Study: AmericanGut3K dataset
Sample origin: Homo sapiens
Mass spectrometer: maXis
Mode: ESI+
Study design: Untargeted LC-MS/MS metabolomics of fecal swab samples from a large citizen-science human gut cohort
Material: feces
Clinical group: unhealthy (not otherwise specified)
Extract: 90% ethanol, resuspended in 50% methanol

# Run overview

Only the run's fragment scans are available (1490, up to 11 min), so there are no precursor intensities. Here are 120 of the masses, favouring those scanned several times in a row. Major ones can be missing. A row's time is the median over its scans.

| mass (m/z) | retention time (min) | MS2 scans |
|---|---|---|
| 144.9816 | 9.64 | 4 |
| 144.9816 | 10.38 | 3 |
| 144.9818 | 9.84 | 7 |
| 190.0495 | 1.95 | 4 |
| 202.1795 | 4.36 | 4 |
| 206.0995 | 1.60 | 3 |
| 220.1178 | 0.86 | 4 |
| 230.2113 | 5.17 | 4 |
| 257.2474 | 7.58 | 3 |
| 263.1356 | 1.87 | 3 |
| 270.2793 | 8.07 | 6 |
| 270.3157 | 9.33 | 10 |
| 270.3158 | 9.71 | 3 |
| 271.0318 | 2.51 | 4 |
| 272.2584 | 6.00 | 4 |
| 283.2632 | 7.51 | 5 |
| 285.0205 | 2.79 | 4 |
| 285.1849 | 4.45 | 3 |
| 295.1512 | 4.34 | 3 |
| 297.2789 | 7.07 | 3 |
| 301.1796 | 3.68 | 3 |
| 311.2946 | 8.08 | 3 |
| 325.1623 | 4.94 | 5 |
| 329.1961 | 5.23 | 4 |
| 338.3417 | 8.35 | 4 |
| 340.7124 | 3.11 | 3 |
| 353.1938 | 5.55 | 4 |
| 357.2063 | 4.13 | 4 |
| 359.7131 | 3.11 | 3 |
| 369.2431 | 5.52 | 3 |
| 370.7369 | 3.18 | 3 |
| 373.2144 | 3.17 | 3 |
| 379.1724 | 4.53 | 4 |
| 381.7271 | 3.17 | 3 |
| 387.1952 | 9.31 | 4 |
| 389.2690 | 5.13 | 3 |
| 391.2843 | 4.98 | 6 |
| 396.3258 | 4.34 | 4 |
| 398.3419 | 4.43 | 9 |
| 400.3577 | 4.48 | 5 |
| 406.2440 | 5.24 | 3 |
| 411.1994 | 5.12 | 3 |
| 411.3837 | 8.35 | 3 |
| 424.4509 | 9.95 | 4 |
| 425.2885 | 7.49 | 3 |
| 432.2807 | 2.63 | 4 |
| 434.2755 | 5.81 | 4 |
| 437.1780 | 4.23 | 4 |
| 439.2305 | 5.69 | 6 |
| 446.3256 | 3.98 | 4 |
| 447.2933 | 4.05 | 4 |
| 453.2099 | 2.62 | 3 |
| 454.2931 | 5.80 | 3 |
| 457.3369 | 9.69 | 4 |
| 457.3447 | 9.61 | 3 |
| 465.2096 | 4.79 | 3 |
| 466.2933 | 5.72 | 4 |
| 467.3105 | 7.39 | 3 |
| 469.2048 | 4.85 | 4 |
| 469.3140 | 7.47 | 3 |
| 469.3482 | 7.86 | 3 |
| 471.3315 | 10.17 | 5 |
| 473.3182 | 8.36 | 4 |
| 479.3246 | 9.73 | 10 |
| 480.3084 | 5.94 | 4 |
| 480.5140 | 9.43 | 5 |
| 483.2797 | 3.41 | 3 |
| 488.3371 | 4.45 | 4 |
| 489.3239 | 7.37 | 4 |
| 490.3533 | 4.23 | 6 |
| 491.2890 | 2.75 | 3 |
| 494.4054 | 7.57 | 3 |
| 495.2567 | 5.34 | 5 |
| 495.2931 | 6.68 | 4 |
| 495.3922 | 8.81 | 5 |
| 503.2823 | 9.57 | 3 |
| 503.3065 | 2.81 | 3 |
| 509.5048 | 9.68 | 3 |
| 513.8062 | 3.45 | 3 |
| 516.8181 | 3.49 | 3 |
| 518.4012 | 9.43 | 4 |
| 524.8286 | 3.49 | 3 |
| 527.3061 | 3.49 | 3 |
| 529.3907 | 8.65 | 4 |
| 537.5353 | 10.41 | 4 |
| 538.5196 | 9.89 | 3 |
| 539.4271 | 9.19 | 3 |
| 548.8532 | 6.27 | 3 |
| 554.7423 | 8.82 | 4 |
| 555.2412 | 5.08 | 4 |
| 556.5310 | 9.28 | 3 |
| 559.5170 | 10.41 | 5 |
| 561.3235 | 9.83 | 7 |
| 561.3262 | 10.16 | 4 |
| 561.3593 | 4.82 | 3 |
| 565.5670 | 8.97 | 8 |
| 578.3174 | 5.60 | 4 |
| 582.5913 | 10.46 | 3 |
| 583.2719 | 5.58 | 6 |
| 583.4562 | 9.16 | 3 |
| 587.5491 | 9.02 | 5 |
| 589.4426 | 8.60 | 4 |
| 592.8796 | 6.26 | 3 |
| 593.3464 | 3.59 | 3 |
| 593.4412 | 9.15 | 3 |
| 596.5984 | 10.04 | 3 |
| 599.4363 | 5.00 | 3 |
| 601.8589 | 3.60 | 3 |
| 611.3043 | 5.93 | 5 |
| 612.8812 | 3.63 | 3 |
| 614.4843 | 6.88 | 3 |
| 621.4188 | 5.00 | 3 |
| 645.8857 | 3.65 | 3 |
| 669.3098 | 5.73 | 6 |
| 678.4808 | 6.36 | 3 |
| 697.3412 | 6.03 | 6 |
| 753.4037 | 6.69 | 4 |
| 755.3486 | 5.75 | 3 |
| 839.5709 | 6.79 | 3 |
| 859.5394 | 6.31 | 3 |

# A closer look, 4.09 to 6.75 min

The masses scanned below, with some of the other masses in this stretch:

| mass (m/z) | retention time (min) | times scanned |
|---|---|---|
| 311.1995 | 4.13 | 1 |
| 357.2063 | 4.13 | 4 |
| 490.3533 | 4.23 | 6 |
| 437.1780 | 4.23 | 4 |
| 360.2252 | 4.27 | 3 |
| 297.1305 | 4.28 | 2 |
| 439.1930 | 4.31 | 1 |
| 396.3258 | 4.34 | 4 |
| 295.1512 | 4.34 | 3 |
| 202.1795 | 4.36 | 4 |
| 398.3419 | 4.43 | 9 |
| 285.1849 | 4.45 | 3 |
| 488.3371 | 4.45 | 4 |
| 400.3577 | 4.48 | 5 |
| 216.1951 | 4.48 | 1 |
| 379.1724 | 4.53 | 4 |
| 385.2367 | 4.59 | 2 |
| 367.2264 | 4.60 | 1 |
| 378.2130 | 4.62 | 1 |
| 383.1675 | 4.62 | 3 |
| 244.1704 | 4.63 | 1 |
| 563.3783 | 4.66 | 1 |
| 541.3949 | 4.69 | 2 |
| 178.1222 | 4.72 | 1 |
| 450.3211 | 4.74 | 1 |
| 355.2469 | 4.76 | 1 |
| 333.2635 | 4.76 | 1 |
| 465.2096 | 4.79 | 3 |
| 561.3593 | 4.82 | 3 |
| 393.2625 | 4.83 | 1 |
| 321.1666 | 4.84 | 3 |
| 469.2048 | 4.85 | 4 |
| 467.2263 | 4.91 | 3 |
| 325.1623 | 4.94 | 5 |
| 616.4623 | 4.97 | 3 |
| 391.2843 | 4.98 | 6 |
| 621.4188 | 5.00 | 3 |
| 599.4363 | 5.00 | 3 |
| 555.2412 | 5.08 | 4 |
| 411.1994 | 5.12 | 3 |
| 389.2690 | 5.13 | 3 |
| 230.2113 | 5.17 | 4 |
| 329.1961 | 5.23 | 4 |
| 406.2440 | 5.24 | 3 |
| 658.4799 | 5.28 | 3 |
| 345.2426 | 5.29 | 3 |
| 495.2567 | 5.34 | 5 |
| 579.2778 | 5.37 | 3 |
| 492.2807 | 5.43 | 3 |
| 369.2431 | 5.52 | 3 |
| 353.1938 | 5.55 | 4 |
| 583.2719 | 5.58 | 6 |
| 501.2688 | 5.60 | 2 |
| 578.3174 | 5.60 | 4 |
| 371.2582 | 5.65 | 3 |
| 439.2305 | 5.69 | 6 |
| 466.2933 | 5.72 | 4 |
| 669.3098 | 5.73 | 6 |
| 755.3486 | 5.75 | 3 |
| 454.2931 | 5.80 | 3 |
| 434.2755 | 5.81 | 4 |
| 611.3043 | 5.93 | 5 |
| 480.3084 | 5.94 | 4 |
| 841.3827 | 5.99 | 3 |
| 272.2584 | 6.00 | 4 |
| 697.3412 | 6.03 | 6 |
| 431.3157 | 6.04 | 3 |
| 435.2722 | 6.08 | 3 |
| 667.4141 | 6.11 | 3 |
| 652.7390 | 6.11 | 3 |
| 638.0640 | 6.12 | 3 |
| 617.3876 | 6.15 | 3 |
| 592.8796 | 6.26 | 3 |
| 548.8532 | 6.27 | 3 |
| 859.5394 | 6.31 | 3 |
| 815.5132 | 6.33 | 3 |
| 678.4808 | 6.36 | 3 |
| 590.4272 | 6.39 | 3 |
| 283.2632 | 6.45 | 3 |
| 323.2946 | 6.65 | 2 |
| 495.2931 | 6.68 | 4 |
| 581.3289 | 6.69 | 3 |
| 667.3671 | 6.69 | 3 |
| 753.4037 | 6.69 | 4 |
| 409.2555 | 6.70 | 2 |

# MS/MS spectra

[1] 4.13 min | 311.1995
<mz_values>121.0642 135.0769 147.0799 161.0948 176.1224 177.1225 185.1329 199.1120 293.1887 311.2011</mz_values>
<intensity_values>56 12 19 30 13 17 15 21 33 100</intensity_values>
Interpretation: Ion formula C21H27O2+; adduct and structure open. Confidence 0.99. Likely class: Steroids and steroid derivatives. Possibly formed in the source.
Fragment ions: 121.0642: C8H9O+ (loss of C13H18O) | 147.0799: C10H11O+ (loss of C11H16O) | 161.0948: C11H13O+ (loss of C10H14O) | 185.1329: C14H17+ (loss of C7H10O2) | 199.1120: C14H15O+ (loss of C7H12O) | 293.1887: C21H25O+ (loss of H2O) | 311.2011: C21H27O2+ precursor

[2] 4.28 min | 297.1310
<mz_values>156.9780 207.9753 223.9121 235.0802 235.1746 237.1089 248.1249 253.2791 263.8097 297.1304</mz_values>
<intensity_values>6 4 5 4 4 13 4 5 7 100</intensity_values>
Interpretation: Tentative composition C13H22NaO6+. This scan alone may not settle the call.

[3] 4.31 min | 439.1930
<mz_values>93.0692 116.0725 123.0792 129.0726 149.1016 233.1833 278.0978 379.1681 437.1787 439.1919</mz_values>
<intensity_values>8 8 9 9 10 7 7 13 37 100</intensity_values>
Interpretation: Tentative composition C20H32NaO9+. This scan alone may not settle the call.

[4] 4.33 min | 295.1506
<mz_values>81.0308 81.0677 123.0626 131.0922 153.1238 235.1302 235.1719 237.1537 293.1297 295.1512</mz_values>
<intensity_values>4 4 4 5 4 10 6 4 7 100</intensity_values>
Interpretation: Tentative composition C14H24NaO5+. This scan alone may not settle the call.

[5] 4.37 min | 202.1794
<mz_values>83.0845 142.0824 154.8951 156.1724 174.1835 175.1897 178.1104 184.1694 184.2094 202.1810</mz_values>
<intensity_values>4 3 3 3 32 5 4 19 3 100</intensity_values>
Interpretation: Ion formula C11H24NO2+; adduct and structure open. This scan alone may not settle the call.

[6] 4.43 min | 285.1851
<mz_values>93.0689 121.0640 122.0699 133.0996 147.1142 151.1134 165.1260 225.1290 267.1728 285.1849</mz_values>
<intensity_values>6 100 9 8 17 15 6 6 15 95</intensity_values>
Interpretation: [M+H]+ of C19H24O2; a weak lead is Androsta-1,4-Dien-3,17-Dione, CC12C=CC(=O)C=C1CCC1C2CCC2(C)C(=O)CCC12 or something close to it. This scan alone may not settle the call. Confidence 0.65.
Fragment ions: 93.0689: C7H9+ (loss of C12H16O2) | 121.0640: C8H9O+ (loss of C11H16O) | 165.1260: C11H17O+ (loss of C8H8O) | 267.1728: C19H23O+ (loss of H2O) | 285.1849: C19H25O2+ precursor
Chance of each structure for C19H24O2 [M+H]+: Androsta-1,4-Dien-3,17-Dione, CC12C=CC(=O)C=C1CCC1C2CCC2(C)C(=O)CCC12 32% | CC12C=CC(=O)C=C1CCC1C2CCC2(C)C(O)=CCC12 13% | CC12CCC3C(CCC4=CC(=O)C=CC43C)C1CC(=O)C2 8% | CC12C=CC(=O)C=C1CCC1C3CC=CC3(CO)CCC12 8% | not listed 39%

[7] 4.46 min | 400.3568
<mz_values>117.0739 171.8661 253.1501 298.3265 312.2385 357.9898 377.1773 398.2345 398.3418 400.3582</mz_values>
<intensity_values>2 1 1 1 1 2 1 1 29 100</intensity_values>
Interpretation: Ion formula C27H46NO+; adduct and structure open. This scan alone may not settle the call.

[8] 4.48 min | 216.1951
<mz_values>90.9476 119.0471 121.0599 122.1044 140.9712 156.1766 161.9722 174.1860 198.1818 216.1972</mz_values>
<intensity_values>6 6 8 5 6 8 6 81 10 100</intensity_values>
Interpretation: Fragments with one fitting formula: 174.1860 C10H24NO+. Formula candidates: C12H26NO2+ 0.62.

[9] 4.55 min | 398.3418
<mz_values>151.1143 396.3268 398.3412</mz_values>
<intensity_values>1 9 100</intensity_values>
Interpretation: Ion formula C27H44NO+; adduct and structure open. This scan alone may not settle the call.

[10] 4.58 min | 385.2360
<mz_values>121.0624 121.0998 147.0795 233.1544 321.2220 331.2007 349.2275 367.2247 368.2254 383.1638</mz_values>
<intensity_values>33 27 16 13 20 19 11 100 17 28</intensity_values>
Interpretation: Tentative composition C24H33O4+. Confidence 0.84. Likely class: Steroids and steroid derivatives.
Fragment ions: 147.0795: C10H11O+ | 233.1544: C15H21O2+ (loss of C9H12O2) | 321.2220: C23H29O+ (loss of CH2O2 + H2O) | 367.2247: C24H31O3+ (loss of H2O)
Chance of each structure for C24H32O4 [M+H]+: CC(CCC(=O)O)C1CCC2C3C=CC4=CC(=O)CCC4(C)C3CC(=O)C12C 14% | CC(C=CC(=O)O)C1CCC2C3CCC4=CC(=O)C=CC4(C)C3CC(O)C12C 6% | CC(C(=O)O)C1CCC2C3C(=O)C=C4C(C)(C)C(=O)C=CC4(C)C3CCC12C 4% | not listed 76%

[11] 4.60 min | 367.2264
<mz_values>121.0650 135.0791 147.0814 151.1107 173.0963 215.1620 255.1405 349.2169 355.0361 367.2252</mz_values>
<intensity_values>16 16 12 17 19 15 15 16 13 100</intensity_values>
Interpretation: Ion formula C24H31O3+; adduct and structure open.

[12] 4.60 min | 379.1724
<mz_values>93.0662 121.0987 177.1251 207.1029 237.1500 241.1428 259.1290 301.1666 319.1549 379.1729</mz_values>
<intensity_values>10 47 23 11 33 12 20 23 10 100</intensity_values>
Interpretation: Ion C18H28NaO7+, likely [M+Na]+ of C18H28O7; structure open. Confidence 0.92. Likely class: Carboxylic acids and derivatives. This scan alone may not settle the call.
Fragment ions: 177.1251: C10H18NaO+ | 241.1428: C13H21O4+ (loss of C5H7NaO3) | 259.1290: C14H20NaO3+ (loss of C4H8O4) | 319.1549: C18H23O5+ | 379.1729: C18H28NaO7+ precursor

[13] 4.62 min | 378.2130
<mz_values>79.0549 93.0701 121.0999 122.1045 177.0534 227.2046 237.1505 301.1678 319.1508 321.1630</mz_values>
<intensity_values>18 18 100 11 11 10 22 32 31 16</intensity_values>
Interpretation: Ion C17H32NO8+, likely [M+NH4]+ of C17H28O8; structure open. Confidence 0.90. Likely class: Carboxylic acids and derivatives. This scan alone may not settle the call.
Fragment ions: 79.0549: C6H7+ | 93.0701: C7H9+ | 121.0999: C9H13+ | 177.0534: C10H9O3+
Chance of each structure for C17H28O8 [M+NH4]+: [5-acetyloxy-3,3-bis(2-acetyloxyethyl)pentyl] acetate, CC(=O)OCCC(CCOC(C)=O)(CCOC(C)=O)CCOC(C)=O 13% | 4,6,8-triacetyloxynonan-2-yl acetate, CC(=O)OC(C)CC(CC(CC(C)OC(C)=O)OC(C)=O)OC(C)=O 10% | [(2R,3R,4R,5S)-3,4,5-triacetyloxynonan-2-yl] acetate, CCCCC(OC(C)=O)C(OC(C)=O)C(OC(C)=O)C(C)OC(C)=O 5% | not listed 72%

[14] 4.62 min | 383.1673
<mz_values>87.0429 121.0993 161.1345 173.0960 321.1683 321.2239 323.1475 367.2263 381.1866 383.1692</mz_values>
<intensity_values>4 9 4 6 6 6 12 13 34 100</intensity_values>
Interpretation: Comes out with scan 13, and the two masses fit one molecule, C17H28O8, as [M+NH4]+ there and [M+Na]+ here. So this ion is probably C17H28NaO8+.

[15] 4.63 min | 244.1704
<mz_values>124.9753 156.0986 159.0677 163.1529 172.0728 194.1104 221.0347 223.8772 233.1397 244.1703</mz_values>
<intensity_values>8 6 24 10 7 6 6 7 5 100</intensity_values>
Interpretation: [M+H]+ of C16H21NO; a weak lead is HHQ, CCCCCCCc1cc(=O)c2ccccc2[nH]1 or something close to it.

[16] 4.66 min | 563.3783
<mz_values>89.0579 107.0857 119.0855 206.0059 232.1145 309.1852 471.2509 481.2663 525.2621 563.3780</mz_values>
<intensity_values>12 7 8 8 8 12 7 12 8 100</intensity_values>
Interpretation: Tentative composition C27H56NaO10+. Another ion of the same compound would help confirm this.

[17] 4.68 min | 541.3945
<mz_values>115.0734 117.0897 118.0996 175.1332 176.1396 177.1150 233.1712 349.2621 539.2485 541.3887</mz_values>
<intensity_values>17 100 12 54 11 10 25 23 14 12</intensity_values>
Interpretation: Ion formula C27H57O10+; adduct and structure open. This scan alone may not settle the call.

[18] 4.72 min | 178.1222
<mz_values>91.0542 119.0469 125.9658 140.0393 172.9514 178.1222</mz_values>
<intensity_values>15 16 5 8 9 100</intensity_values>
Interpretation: Ion formula C11H16NO+; adduct and structure open.

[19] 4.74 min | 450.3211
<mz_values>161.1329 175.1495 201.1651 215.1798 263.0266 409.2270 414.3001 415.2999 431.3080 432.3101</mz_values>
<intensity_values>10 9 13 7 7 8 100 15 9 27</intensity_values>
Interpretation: Ion C26H44NO5+, likely [M+H]+ of C26H43NO5; structure open. Confidence 0.90. Likely class: Steroids and steroid derivatives.
Fragment ions: 161.1329: C12H17+ | 215.1798: C16H23+ | 414.3001: C26H40NO3+ (loss of 2 H2O) | 432.3101: C26H42NO4+ (loss of H2O)

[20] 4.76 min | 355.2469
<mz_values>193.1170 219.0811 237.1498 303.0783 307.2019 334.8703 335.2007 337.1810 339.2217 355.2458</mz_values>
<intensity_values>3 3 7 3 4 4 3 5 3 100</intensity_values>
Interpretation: Tentative composition C18H36NaO5+. Another ion of the same compound would help confirm this.

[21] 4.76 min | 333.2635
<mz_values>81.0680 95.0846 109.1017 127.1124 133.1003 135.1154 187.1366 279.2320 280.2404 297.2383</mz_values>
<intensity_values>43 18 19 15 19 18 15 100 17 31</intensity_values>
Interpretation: Ion C18H37O5+, likely [M+H]+ of C18H36O5; structure open. Confidence 0.83. Likely class: Fatty Acyls.
Fragment ions: 95.0846: C7H11+ | 109.1017: C8H13+ | 127.1124: C8H15O+ | 133.1003: C10H13+ | 279.2320: C18H31O2+ (loss of 3 H2O)

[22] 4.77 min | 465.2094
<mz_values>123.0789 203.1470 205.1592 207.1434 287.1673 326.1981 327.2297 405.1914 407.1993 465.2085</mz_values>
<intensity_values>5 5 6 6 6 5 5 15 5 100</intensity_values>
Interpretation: Tentative composition C22H34NaO9+.

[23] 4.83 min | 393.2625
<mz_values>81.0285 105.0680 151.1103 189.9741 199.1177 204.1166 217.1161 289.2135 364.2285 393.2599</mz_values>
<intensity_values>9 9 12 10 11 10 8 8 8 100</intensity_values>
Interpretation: Tentative composition C23H37O5+. This scan alone may not settle the call.

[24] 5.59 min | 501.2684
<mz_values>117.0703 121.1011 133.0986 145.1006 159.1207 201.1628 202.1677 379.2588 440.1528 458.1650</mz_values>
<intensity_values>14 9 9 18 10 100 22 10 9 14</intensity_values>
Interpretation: Ion formula C25H41O10+; adduct and structure open. Confidence 0.92.
Fragment ions: 117.0703: C9H9+ | 121.1011: C9H13+ | 145.1006: C11H13+ | 201.1628: C15H21+

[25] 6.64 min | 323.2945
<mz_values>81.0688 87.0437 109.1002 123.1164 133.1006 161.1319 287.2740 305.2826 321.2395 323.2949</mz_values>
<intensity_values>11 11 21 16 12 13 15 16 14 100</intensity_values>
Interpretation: Ion formula C21H39O2+; adduct and structure open. Confidence 0.97.
Fragment ions: 81.0688: C6H9+ | 87.0437: C4H7O2+ | 109.1002: C8H13+ | 123.1164: C9H15+ | 133.1006: C10H13+ | 161.1319: C12H17+ | 287.2740: C21H35+ (loss of 2 H2O) | 305.2826: C21H37O+ (loss of H2O) | 323.2949: C21H39O2+ precursor

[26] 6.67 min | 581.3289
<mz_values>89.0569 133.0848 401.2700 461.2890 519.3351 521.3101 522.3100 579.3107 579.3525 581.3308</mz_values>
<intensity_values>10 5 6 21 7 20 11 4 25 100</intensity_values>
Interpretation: Tentative composition C31H49O10+. This scan alone may not settle the call.

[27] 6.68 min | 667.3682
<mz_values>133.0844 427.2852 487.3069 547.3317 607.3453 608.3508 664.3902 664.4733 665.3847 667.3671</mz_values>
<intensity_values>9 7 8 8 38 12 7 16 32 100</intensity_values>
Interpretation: Neutral losses: C2H4O2 to 607.3453, C6H12O6 to 487.3069.

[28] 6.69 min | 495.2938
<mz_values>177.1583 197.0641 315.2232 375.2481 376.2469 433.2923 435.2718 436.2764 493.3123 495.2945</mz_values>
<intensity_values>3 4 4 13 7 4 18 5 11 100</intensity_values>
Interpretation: Tentative composition C25H44NaO8+. This scan alone may not settle the call. Confidence 0.79.
Fragment ions: 197.0641: C6H13O7+ | 375.2481: C21H36NaO4+ (loss of C4H8O4) | 433.2923: C24H42NaO5+ (loss of CH2O3) | 435.2718: C23H40NaO6+ (loss of C2H4O2) | 495.2945: C25H44NaO8+ precursor

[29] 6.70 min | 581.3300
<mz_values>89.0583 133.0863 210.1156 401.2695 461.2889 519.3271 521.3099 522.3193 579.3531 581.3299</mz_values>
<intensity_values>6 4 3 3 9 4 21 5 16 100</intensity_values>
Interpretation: Tentative composition C29H50NaO10+. Confidence 0.57.
Fragment ions: 133.0863: C6H13O3+ | 519.3271: C28H48NaO7+ (loss of CH2O3) | 522.3193: C29H46O8+• | 581.3299: C29H50NaO10+ precursor

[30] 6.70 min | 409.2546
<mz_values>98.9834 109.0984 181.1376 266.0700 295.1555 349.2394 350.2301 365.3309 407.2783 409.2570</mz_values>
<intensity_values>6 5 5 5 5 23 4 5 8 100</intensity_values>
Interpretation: Tentative composition C21H38NaO6+. This scan alone may not settle the call.

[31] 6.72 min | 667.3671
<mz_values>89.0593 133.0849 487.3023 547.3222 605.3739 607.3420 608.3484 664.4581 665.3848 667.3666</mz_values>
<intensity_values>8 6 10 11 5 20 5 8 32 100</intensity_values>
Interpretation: Neutral losses: C2H4O2 to 607.3420, C6H12O6 to 487.3023. Fragments with one fitting formula: 89.0593 C4H9O2+. Often a marker: 89.0593 (polyethylene glycol unit); isomers are possible.

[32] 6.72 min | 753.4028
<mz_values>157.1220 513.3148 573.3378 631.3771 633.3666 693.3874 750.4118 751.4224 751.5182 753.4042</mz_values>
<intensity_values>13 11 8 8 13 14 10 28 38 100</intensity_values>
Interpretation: Neutral losses: C6H12O6 to 573.3378.

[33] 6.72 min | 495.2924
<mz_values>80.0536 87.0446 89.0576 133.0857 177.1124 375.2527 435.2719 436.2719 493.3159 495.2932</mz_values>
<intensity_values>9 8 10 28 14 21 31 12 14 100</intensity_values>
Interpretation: Neutral losses: C2H4O2 to 435.2719. Fragments with one fitting formula: 87.0446 C4H7O2+.

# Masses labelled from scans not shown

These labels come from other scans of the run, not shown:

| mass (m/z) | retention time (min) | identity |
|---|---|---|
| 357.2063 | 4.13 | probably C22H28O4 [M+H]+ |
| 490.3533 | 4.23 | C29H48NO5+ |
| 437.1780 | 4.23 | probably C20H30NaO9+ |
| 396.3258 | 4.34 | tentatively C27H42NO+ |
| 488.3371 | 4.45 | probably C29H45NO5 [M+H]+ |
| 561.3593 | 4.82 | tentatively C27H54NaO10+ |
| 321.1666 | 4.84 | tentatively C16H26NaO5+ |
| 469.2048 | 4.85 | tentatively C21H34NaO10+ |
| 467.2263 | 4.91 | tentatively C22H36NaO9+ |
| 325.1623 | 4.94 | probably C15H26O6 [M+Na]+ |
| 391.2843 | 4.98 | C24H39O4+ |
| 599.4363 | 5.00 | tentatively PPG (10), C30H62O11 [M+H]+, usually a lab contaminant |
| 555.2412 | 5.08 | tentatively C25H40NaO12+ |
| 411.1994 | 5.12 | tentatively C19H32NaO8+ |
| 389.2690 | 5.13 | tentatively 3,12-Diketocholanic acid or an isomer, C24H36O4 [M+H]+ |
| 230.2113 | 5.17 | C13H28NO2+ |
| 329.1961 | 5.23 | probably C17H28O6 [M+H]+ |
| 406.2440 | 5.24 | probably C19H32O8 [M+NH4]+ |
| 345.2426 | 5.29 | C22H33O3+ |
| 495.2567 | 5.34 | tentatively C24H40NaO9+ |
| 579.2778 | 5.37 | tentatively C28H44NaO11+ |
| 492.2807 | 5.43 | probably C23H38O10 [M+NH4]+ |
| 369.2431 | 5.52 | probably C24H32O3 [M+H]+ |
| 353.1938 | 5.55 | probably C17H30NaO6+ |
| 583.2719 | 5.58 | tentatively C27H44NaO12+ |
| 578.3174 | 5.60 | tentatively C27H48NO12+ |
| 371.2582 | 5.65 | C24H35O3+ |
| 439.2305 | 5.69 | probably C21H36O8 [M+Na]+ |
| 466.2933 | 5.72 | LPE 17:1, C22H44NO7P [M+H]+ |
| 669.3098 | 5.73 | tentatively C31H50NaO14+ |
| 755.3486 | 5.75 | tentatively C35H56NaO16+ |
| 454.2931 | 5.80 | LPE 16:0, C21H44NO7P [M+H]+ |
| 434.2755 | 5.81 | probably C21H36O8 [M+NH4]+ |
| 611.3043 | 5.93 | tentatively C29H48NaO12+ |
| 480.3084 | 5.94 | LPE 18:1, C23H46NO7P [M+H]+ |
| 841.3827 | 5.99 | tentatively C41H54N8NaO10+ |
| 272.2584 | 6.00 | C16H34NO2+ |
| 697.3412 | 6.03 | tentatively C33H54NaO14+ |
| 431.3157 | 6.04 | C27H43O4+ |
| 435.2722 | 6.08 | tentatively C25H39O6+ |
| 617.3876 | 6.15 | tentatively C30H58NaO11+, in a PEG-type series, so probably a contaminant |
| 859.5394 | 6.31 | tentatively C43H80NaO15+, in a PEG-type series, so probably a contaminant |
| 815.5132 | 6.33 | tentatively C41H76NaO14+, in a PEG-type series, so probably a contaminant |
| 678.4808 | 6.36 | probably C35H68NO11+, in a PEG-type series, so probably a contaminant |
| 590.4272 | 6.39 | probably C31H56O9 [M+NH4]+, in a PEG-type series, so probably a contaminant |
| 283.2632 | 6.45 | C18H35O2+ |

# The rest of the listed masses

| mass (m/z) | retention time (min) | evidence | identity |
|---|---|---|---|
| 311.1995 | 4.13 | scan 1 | C21H27O2+ |
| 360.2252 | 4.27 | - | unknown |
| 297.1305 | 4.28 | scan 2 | tentatively C13H22NaO6+ |
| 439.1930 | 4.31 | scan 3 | tentatively C20H32NaO9+ |
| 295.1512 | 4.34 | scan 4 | tentatively C14H24NaO5+ |
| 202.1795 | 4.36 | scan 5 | probably C11H24NO2+ |
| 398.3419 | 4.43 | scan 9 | probably C27H44NO+ |
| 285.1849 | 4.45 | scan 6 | tentatively Androsta-1,4-Dien-3,17-Dione or an isomer, C19H24O2 [M+H]+ |
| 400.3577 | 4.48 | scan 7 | probably C27H46NO+ |
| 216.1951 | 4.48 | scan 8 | unknown |
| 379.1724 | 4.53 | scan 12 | probably C18H28O7 [M+Na]+ |
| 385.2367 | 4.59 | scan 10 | tentatively C24H33O4+ |
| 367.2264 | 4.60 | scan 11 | probably C24H31O3+ |
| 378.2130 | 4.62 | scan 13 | probably C17H28O8 [M+NH4]+ |
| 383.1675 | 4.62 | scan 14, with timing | probably [M+Na]+ of the molecule that gives 378.2130 (C17H28O8) |
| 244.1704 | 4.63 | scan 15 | tentatively HHQ or an isomer, C16H21NO [M+H]+ |
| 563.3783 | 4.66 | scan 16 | tentatively C27H56NaO10+ |
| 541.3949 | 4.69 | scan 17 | probably C27H57O10+ |
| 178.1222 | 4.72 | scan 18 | probably C11H16NO+ |
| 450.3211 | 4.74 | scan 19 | probably C26H43NO5 [M+H]+ |
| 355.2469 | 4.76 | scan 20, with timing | probably [M+Na]+ of the molecule that gives 333.2635 (C18H36O5) |
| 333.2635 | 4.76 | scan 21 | probably C18H36O5 [M+H]+ |
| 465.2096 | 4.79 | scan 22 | tentatively C22H34NaO9+ |
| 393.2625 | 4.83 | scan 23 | tentatively C23H37O5+ |
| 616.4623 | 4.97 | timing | probably [M+NH4]+ of the molecule that gives 599.4363 (tentatively PPG (10)), usually a lab contaminant |
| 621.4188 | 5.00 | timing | probably [M+Na]+ of the molecule that gives 599.4363 (tentatively PPG (10)), usually a lab contaminant |
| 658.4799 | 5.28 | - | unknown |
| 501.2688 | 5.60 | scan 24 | C25H41O10+ |
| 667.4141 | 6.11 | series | likely an ethoxylated polymer, one of a series with steps of C2H4O |
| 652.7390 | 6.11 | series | likely an ethoxylated polymer, one of a series with steps of C2H4O |
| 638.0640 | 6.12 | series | likely an ethoxylated polymer, one of a series with steps of C2H4O |
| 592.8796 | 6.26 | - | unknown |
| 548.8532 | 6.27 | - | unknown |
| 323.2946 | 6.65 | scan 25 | C21H39O2+ |
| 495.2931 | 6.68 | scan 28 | tentatively C25H44NaO8+ |
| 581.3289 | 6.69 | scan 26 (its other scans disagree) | tentatively C31H49O10+ |
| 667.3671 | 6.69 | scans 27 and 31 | unknown |
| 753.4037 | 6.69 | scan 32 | unknown |
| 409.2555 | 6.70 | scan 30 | tentatively C21H38NaO6+ |

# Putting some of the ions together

- At 4.62 min, 2 masses probably come from one molecule, C17H28O8: 378.2130 [M+NH4]+ and 383.1675 [M+Na]+.
- At 4.76 min, 2 masses probably come from one molecule, C18H36O5: 333.2635 [M+H]+ and 355.2469 [M+Na]+.
- At 5.00 min, 3 masses probably come from one molecule, tentatively PPG (10) (C30H62O11), usually a lab contaminant: 599.4363 [M+H]+, 621.4188 [M+Na]+ and 616.4623 [M+NH4]+.